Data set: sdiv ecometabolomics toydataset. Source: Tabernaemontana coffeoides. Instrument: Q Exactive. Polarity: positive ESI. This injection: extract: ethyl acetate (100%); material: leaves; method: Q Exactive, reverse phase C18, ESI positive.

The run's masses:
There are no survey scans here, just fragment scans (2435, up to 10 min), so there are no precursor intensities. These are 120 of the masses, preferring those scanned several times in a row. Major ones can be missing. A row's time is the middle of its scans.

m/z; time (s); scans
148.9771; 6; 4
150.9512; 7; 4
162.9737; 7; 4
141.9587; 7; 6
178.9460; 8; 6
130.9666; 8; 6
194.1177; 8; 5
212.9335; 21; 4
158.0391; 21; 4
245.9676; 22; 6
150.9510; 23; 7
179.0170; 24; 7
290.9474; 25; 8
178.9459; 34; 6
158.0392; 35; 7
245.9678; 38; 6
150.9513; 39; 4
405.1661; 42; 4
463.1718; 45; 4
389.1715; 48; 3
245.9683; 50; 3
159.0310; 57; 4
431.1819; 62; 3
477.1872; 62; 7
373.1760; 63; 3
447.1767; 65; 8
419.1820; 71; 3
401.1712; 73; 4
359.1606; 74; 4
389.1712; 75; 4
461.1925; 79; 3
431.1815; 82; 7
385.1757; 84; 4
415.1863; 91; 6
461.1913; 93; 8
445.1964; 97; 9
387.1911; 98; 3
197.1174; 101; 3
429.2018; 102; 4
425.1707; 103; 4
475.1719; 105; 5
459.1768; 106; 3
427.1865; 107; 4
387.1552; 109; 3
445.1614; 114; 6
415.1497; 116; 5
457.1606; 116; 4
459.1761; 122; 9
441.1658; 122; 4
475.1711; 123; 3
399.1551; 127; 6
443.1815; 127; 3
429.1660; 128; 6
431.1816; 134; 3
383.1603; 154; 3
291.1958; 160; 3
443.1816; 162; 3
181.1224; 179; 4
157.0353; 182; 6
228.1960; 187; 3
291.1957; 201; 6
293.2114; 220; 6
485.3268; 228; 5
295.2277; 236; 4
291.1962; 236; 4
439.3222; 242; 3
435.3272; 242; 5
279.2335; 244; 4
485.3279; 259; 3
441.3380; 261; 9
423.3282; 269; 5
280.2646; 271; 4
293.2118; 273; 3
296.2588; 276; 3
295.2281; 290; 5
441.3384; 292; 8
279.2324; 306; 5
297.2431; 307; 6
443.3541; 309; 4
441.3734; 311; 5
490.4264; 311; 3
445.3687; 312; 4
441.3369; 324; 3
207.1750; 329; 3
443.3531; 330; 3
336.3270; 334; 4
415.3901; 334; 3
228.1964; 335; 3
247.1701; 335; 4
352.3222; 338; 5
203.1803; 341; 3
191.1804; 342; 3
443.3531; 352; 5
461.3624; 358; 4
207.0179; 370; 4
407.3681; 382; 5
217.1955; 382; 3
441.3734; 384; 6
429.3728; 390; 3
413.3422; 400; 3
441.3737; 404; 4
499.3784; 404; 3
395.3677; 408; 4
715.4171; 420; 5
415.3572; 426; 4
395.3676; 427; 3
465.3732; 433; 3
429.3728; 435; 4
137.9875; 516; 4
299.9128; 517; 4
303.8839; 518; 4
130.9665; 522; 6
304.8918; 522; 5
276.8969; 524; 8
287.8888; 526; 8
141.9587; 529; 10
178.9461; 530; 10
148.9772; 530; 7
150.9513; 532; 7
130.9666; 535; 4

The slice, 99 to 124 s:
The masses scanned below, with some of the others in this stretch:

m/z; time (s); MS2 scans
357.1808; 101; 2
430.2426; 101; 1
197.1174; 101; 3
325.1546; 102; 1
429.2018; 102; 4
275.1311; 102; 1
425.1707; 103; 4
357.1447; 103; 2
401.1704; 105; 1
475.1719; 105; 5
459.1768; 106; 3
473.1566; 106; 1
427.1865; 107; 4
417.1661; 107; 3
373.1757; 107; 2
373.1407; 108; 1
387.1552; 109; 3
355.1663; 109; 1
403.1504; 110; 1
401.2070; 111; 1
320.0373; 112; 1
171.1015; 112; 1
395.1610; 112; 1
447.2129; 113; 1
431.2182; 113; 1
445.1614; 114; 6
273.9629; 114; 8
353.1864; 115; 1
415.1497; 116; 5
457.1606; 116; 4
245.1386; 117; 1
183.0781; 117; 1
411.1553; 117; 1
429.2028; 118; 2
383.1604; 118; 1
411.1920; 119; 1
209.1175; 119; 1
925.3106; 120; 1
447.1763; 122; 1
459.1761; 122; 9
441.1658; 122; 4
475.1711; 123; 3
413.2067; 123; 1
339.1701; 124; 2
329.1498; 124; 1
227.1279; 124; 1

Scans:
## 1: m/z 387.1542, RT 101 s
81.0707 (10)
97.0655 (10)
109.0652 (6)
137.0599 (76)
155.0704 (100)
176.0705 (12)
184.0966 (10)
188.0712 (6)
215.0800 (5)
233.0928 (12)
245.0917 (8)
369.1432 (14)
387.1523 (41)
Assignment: Tentative composition C20H23N2O6+. This scan alone may not settle the call. (p = 0.66).
Peak formulas, by exact mass:
- 81.0707: C6H9+
- 97.0655: C6H9O+
- 109.0652: C7H9O+
- 137.0599: C8H9O2+
- 155.0704: C8H11O3+
- 176.0705: C10H10NO2+
- 184.0966: C9H14NO3+
- 188.0712: C11H10NO2+
- 233.0928: C12H13N2O3+
- 245.0917: C13H13N2O3+
- 387.1523: precursor

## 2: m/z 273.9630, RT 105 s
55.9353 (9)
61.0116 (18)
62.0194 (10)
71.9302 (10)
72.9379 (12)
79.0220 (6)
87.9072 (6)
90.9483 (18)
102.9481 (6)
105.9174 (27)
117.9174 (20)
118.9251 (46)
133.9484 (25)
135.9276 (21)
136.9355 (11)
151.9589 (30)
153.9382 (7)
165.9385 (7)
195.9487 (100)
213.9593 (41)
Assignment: Reads as inorganic or metal-containing ion. (p = 0.80)

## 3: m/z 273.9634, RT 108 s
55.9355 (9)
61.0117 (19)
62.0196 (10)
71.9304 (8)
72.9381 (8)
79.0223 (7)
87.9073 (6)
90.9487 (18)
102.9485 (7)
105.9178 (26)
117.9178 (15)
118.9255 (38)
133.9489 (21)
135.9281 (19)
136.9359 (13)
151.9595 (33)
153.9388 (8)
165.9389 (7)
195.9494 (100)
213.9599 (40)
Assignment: Reads as inorganic or metal-containing ion. (p = 0.80)

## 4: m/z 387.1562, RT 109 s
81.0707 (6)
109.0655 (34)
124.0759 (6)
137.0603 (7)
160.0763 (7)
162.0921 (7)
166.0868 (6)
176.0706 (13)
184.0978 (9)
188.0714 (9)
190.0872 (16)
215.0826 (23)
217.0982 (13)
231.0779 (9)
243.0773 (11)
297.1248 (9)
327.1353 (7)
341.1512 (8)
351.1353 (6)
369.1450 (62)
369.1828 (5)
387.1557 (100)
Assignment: Ion C20H23N2O6+, likely [M+H]+ of C20H22N2O6; structure open. (p = 0.80).
Peak formulas, by exact mass:
- 81.0707: C6H9+
- 109.0655: C7H9O+
- 124.0759: C7H10NO+
- 137.0603: C8H9O2+
- 160.0763: C10H10NO+
- 162.0921: C10H12NO+
- 166.0868: C9H12NO2+
- 176.0706: C10H10NO2+
- 184.0978: C9H14NO3+
- 188.0714: C11H10NO2+
- 190.0872: C11H12NO2+
- 215.0826: C12H11N2O2+
- 217.0982: C12H13N2O2+
- 231.0779: C12H11N2O3+
- 243.0773: C13H11N2O3+
- 297.1248: C17H17N2O3+
- 327.1353: C18H19N2O4+
- 341.1512: C19H21N2O4+
- 351.1353: C20H19N2O4+
- 369.1450: C20H21N2O5+
- 387.1557: precursor

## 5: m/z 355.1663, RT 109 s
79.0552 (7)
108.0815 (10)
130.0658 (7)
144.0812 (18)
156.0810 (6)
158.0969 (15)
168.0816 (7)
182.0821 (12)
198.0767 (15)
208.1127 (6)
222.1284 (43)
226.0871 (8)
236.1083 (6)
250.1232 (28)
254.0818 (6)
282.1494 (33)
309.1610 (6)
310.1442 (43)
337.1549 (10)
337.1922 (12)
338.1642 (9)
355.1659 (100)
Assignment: Tentative composition C20H23N2O4+. (p = 0.80).
Peak formulas, by exact mass:
- 79.0552: C6H7+
- 108.0815: C7H10N+
- 130.0658: C9H8N+
- 144.0812: C10H10N+
- 156.0810: C11H10N+
- 158.0969: C11H12N+
- 168.0816: C12H10N+
- 182.0821: C9H12NO3+
- 198.0767: C9H12NO4+
- 208.1127: C15H14N+
- 222.1284: C16H16N+
- 226.0871: C14H12NO2+
- 236.1083: C16H14NO+
- 250.1232: C17H16NO+
- 254.0818: C15H12NO3+
- 282.1494: C18H20NO2+
- 309.1610: C19H21N2O2+
- 310.1442: C19H20NO3+
- 337.1549: C20H21N2O3+
- 338.1642: C20H22N2O3+•
- 355.1659: precursor

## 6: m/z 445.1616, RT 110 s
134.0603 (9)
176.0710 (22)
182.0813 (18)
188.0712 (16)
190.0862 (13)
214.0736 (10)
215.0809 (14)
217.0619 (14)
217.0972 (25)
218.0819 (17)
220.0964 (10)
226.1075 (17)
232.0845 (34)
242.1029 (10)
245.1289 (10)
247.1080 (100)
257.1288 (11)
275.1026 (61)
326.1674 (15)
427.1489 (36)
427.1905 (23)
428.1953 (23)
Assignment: Tentative composition C22H25N2O8+. (p = 0.55).
Peak formulas, by exact mass:
- 134.0603: C8H8NO+
- 176.0710: C10H10NO2+
- 182.0813: C9H12NO3+
- 188.0712: C11H10NO2+
- 190.0862: C11H12NO2+
- 215.0809: C12H11N2O2+
- 217.0619: C11H9N2O3+
- 217.0972: C12H13N2O2+
- 218.0819: C12H12NO3+
- 220.0964: C12H14NO3+
- 226.1075: C11H16NO4+
- 232.0845: C12H12N2O3+•
- 242.1029: C11H16NO5+
- 245.1289: C14H17N2O2+
- 247.1080: C13H15N2O3+
- 257.1288: C15H17N2O2+
- 275.1026: C14H15N2O4+
- 427.1489: C22H23N2O7+

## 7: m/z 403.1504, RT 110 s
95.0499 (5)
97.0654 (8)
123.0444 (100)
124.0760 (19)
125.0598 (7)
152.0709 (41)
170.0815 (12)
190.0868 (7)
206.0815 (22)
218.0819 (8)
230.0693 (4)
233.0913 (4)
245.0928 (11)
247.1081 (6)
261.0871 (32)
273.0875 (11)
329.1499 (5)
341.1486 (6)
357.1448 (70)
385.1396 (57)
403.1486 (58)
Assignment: Ion C20H23N2O7+, likely [M+H]+ of C20H22N2O7; structure open. (p = 0.77).
Peak formulas, by exact mass:
- 95.0499: C6H7O+
- 97.0654: C6H9O+
- 123.0444: C7H7O2+
- 124.0760: C7H10NO+
- 125.0598: C7H9O2+
- 152.0709: C8H10NO2+
- 170.0815: C8H12NO3+
- 190.0868: C11H12NO2+
- 206.0815: C11H12NO3+
- 218.0819: C12H12NO3+
- 245.0928: C13H13N2O3+
- 247.1081: C13H15N2O3+
- 261.0871: C13H13N2O4+
- 273.0875: C14H13N2O4+
- 329.1499: C18H21N2O4+
- 357.1448: C19H21N2O5+
- 385.1396: C20H21N2O6+
- 403.1486: precursor

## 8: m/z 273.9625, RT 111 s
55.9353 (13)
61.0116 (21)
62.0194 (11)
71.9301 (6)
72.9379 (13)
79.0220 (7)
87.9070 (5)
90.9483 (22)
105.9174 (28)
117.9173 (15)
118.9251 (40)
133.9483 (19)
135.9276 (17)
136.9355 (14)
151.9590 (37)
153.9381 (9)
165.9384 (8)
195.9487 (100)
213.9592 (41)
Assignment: Reads as inorganic or metal-containing ion. (p = 0.80)

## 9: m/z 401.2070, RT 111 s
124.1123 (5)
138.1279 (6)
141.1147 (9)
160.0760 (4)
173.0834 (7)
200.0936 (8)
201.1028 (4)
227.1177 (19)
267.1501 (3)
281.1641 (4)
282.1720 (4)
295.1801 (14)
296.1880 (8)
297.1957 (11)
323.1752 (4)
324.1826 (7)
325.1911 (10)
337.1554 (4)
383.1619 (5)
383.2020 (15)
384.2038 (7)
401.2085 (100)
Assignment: Tentative composition C22H29N2O5+. (p = 0.57).
Peak formulas, by exact mass:
- 124.1123: C8H14N+
- 138.1279: C9H16N+
- 160.0760: C10H10NO+
- 173.0834: C11H11NO+•
- 200.0936: C9H14NO4+
- 201.1028: C12H13N2O+
- 227.1177: C14H15N2O+
- 267.1501: C17H19N2O+
- 282.1720: C15H24NO4+
- 295.1801: C19H23N2O+
- 296.1880: C16H26NO4+
- 297.1957: C19H25N2O+
- 323.1752: C20H23N2O2+
- 324.1826: C17H26NO5+
- 325.1911: C20H25N2O2+
- 337.1554: C20H21N2O3+
- 401.2085: precursor

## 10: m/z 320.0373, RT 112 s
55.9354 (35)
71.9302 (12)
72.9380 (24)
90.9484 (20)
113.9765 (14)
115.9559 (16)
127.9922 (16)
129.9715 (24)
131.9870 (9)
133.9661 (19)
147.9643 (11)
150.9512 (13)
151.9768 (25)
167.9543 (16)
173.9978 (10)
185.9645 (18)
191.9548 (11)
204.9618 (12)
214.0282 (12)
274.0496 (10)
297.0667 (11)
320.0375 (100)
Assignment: Reads as inorganic or metal-containing ion. (p = 0.80)

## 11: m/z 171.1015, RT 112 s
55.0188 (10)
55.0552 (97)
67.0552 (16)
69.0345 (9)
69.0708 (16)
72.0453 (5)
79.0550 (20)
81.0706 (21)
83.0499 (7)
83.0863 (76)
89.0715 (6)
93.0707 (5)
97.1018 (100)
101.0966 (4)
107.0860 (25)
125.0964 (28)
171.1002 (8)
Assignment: Composition C9H15O3+; not identified further. (p = 1.00). Likely class: Lactones.
Peak formulas, by exact mass:
- 55.0188: C3H3O+
- 55.0552: C4H7+
- 67.0552: C5H7+
- 69.0345: C4H5O+
- 69.0708: C5H9+
- 79.0550: C6H7+
- 81.0706: C6H9+
- 83.0499: C5H7O+
- 83.0863: C6H11+
- 93.0707: C7H9+
- 97.1018: C7H13+
- 101.0966: C6H13O+
- 107.0860: C8H11+
- 125.0964: C8H13O+

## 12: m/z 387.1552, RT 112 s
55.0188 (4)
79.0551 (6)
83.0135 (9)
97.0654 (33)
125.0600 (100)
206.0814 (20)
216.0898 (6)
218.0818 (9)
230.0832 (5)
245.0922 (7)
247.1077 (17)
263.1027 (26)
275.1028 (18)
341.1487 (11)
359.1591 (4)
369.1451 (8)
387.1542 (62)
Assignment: Ion C20H23N2O6+, likely [M+H]+ of C20H22N2O6; structure open. (p = 0.77).
Peak formulas, by exact mass:
- 55.0188: C3H3O+
- 79.0551: C6H7+
- 83.0135: C4H3O2+
- 97.0654: C6H9O+
- 125.0600: C7H9O2+
- 206.0814: C11H12NO3+
- 218.0818: C12H12NO3+
- 230.0832: C13H12NO3+
- 245.0922: C13H13N2O3+
- 247.1077: C13H15N2O3+
- 263.1027: C13H15N2O4+
- 275.1028: C14H15N2O4+
- 341.1487: C19H21N2O4+
- 369.1451: C20H21N2O5+
- 387.1542: precursor

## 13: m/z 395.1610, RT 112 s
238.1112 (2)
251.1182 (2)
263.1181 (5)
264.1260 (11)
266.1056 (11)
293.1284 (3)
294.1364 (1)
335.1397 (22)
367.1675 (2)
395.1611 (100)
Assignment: Tentative composition C22H23N2O5+. (p = 0.88).
Peak formulas, by exact mass:
- 251.1182: C16H15N2O+
- 263.1181: C17H15N2O+
- 264.1260: C14H18NO4+
- 266.1056: C16H14N2O2+•
- 293.1284: C18H17N2O2+
- 335.1397: C20H19N2O3+
- 367.1675: C21H23N2O4+
- 395.1611: precursor

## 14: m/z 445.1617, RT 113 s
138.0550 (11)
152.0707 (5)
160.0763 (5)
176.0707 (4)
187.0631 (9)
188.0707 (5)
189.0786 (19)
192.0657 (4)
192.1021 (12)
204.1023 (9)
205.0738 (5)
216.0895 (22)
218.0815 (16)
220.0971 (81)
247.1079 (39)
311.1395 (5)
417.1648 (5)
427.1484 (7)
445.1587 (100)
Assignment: Ranked ion formulas (unconfirmed): C22H25N2O8+, score 0.86. If right, neutral C22H24N2O8, [M+H]+. If C22H25N2O8+: fragment formulas: 417.1648 C21H25N2O7+, 311.1395 C18H19N2O3+, 247.1079 C13H15N2O3+, 220.0971 C12H14NO3+, 218.0815 C12H12NO3+, 204.1023 C12H14NO2+, 192.1021 C11H14NO2+, 192.0657 C10H10NO3+, 188.0707 C11H10NO2+, 176.0707 C10H10NO2+, 160.0763 C10H10NO+, 152.0707 C8H10NO2+, 138.0550 C7H8NO2+.

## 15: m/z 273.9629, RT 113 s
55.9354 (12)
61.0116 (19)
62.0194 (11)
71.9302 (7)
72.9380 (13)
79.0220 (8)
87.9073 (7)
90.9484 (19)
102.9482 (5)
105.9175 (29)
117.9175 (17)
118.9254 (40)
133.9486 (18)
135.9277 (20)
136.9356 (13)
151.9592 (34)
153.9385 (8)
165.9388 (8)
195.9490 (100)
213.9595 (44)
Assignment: Reads as inorganic or metal-containing ion. (p = 0.80)

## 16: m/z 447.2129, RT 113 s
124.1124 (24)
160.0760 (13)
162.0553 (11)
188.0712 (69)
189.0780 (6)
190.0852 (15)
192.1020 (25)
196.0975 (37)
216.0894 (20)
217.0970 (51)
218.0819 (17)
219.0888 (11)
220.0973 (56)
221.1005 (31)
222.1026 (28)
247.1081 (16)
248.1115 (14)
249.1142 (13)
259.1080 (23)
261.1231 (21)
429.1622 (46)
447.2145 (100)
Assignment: Tentative composition C23H31N2O7+. Another ion of the same compound would help confirm this. (p = 0.74).
Peak formulas, by exact mass:
- 124.1124: C8H14N+
- 160.0760: C10H10NO+
- 162.0553: C9H8NO2+
- 188.0712: C11H10NO2+
- 189.0780: C8H13O5+
- 192.1020: C11H14NO2+
- 196.0975: C10H14NO3+
- 216.0894: C12H12N2O2+•
- 217.0970: C12H13N2O2+
- 218.0819: C12H12NO3+
- 219.0888: C9H15O6+
- 220.0973: C12H14NO3+
- 247.1081: C13H15N2O3+
- 249.1142: C14H17O4+
- 259.1080: C14H15N2O3+
- 261.1231: C14H17N2O3+
- 447.2145: precursor

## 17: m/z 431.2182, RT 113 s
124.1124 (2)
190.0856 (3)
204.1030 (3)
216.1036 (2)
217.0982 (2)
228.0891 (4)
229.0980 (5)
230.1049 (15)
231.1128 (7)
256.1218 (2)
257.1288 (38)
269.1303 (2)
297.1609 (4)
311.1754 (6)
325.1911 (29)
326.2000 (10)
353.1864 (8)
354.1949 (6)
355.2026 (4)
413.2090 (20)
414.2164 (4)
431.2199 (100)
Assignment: Tentative composition C23H31N2O6+. (p = 0.80).
Peak formulas, by exact mass:
- 124.1124: C8H14N+
- 204.1030: C12H14NO2+
- 216.1036: C13H14NO2+
- 217.0982: C12H13N2O2+
- 228.0891: C10H14NO5+
- 229.0980: C13H13N2O2+
- 230.1049: C10H16NO5+
- 231.1128: C13H15N2O2+
- 257.1288: C15H17N2O2+
- 269.1303: C16H17N2O2+
- 297.1609: C18H21N2O2+
- 311.1754: C19H23N2O2+
- 325.1911: C20H25N2O2+
- 353.1864: C21H25N2O3+
- 355.2026: C21H27N2O3+
- 413.2090: C23H29N2O5+
- 414.2164: C23H30N2O5+•
- 431.2199: precursor

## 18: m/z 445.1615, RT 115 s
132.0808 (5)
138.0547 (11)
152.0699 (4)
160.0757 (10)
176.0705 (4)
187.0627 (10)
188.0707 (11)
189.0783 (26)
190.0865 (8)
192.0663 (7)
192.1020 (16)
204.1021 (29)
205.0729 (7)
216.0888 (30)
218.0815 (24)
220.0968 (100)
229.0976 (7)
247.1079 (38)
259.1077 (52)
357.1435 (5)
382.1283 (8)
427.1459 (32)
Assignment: Ranked ion formulas (unconfirmed): C22H25N2O8+, score 0.25.

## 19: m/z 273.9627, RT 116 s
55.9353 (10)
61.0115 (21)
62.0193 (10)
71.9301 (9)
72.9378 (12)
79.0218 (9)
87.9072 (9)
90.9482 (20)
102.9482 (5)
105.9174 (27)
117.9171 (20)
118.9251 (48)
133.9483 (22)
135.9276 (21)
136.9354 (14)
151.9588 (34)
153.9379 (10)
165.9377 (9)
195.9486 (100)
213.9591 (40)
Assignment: Reads as inorganic or metal-containing ion. (p = 0.80)

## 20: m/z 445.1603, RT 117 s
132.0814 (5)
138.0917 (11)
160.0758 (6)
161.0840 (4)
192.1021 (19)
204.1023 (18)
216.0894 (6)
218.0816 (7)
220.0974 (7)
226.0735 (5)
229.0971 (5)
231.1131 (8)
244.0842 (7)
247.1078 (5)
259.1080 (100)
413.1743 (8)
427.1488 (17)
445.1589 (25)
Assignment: Tentative composition C22H25N2O8+. (p = 0.76).
Peak formulas, by exact mass:
- 132.0814: C9H10N+
- 138.0917: C8H12NO+
- 160.0758: C10H10NO+
- 192.1021: C11H14NO2+
- 204.1023: C12H14NO2+
- 218.0816: C12H12NO3+
- 220.0974: C12H14NO3+
- 226.0735: C10H12NO5+
- 229.0971: C13H13N2O2+
- 231.1131: C13H15N2O2+
- 244.0842: C10H14NO6+
- 247.1078: C13H15N2O3+
- 259.1080: C14H15N2O3+
- 445.1589: precursor

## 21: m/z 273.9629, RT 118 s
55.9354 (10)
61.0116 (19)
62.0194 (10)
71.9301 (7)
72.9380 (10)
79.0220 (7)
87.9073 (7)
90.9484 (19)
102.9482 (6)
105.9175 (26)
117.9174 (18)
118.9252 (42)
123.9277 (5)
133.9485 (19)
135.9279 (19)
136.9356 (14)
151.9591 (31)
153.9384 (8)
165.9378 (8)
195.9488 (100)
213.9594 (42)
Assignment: Reads as inorganic or metal-containing ion. (p = 0.80)

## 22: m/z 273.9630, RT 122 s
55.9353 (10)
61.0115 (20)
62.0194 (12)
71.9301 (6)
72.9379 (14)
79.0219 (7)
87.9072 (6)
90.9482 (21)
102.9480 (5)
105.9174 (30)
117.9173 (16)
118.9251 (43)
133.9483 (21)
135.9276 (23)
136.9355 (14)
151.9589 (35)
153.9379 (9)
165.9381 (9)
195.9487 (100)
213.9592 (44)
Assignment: Reads as inorganic or metal-containing ion. (p = 0.80)

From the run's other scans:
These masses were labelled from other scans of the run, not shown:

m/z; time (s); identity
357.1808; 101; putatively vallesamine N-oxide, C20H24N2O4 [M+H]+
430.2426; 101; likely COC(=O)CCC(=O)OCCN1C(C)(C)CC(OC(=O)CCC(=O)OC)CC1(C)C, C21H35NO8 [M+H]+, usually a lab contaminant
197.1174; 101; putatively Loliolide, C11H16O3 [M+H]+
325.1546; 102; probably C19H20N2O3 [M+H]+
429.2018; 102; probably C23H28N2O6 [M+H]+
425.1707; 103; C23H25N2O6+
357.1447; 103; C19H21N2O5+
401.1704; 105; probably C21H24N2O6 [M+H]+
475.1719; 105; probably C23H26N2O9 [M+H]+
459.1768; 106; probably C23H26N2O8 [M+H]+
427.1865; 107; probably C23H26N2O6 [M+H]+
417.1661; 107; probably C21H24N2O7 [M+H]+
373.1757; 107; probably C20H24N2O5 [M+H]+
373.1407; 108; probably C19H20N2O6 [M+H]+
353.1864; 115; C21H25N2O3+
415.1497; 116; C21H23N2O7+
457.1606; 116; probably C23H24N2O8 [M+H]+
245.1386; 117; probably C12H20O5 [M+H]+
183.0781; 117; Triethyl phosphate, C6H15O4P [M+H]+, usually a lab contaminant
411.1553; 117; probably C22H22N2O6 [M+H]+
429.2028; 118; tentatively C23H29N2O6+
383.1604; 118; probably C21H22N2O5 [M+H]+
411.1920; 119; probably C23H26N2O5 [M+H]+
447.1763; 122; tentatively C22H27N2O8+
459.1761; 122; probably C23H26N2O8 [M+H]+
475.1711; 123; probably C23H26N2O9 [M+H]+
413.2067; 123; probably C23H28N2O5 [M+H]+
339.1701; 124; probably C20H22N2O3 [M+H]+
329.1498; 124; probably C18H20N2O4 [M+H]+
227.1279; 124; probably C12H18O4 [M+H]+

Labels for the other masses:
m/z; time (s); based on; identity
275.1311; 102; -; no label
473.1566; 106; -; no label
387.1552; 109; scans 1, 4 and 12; probably C20H22N2O6 [M+H]+
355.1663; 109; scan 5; tentatively C20H23N2O4+
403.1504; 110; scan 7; probably C20H22N2O7 [M+H]+
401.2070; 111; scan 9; tentatively C22H29N2O5+
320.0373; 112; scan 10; probably an inorganic or metal-containing ion
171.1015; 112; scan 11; C9H15O3+
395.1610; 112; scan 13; tentatively C22H23N2O5+
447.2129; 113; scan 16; tentatively C23H31N2O7+
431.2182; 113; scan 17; tentatively C23H31N2O6+
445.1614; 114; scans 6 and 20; tentatively C22H25N2O8+
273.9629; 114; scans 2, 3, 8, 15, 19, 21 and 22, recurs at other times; probably an inorganic or metal-containing ion (perhaps background, or a peak's tail)
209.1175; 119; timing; probably [M+H-H2O]+ of the molecule that gives 227.1279 (C12H18O4)
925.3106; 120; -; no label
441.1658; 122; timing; probably [M+H-H2O]+ of the molecule that gives 459.1761 (C23H26N2O8)

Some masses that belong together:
- At 122 s, 2 masses probably come from one molecule, C23H26N2O8: 459.1761 [M+H]+ and 441.1658 [M+H-H2O]+.
- At 124 s, 2 masses probably come from one molecule, C12H18O4: 227.1279 [M+H]+ and 209.1175 [M+H-H2O]+.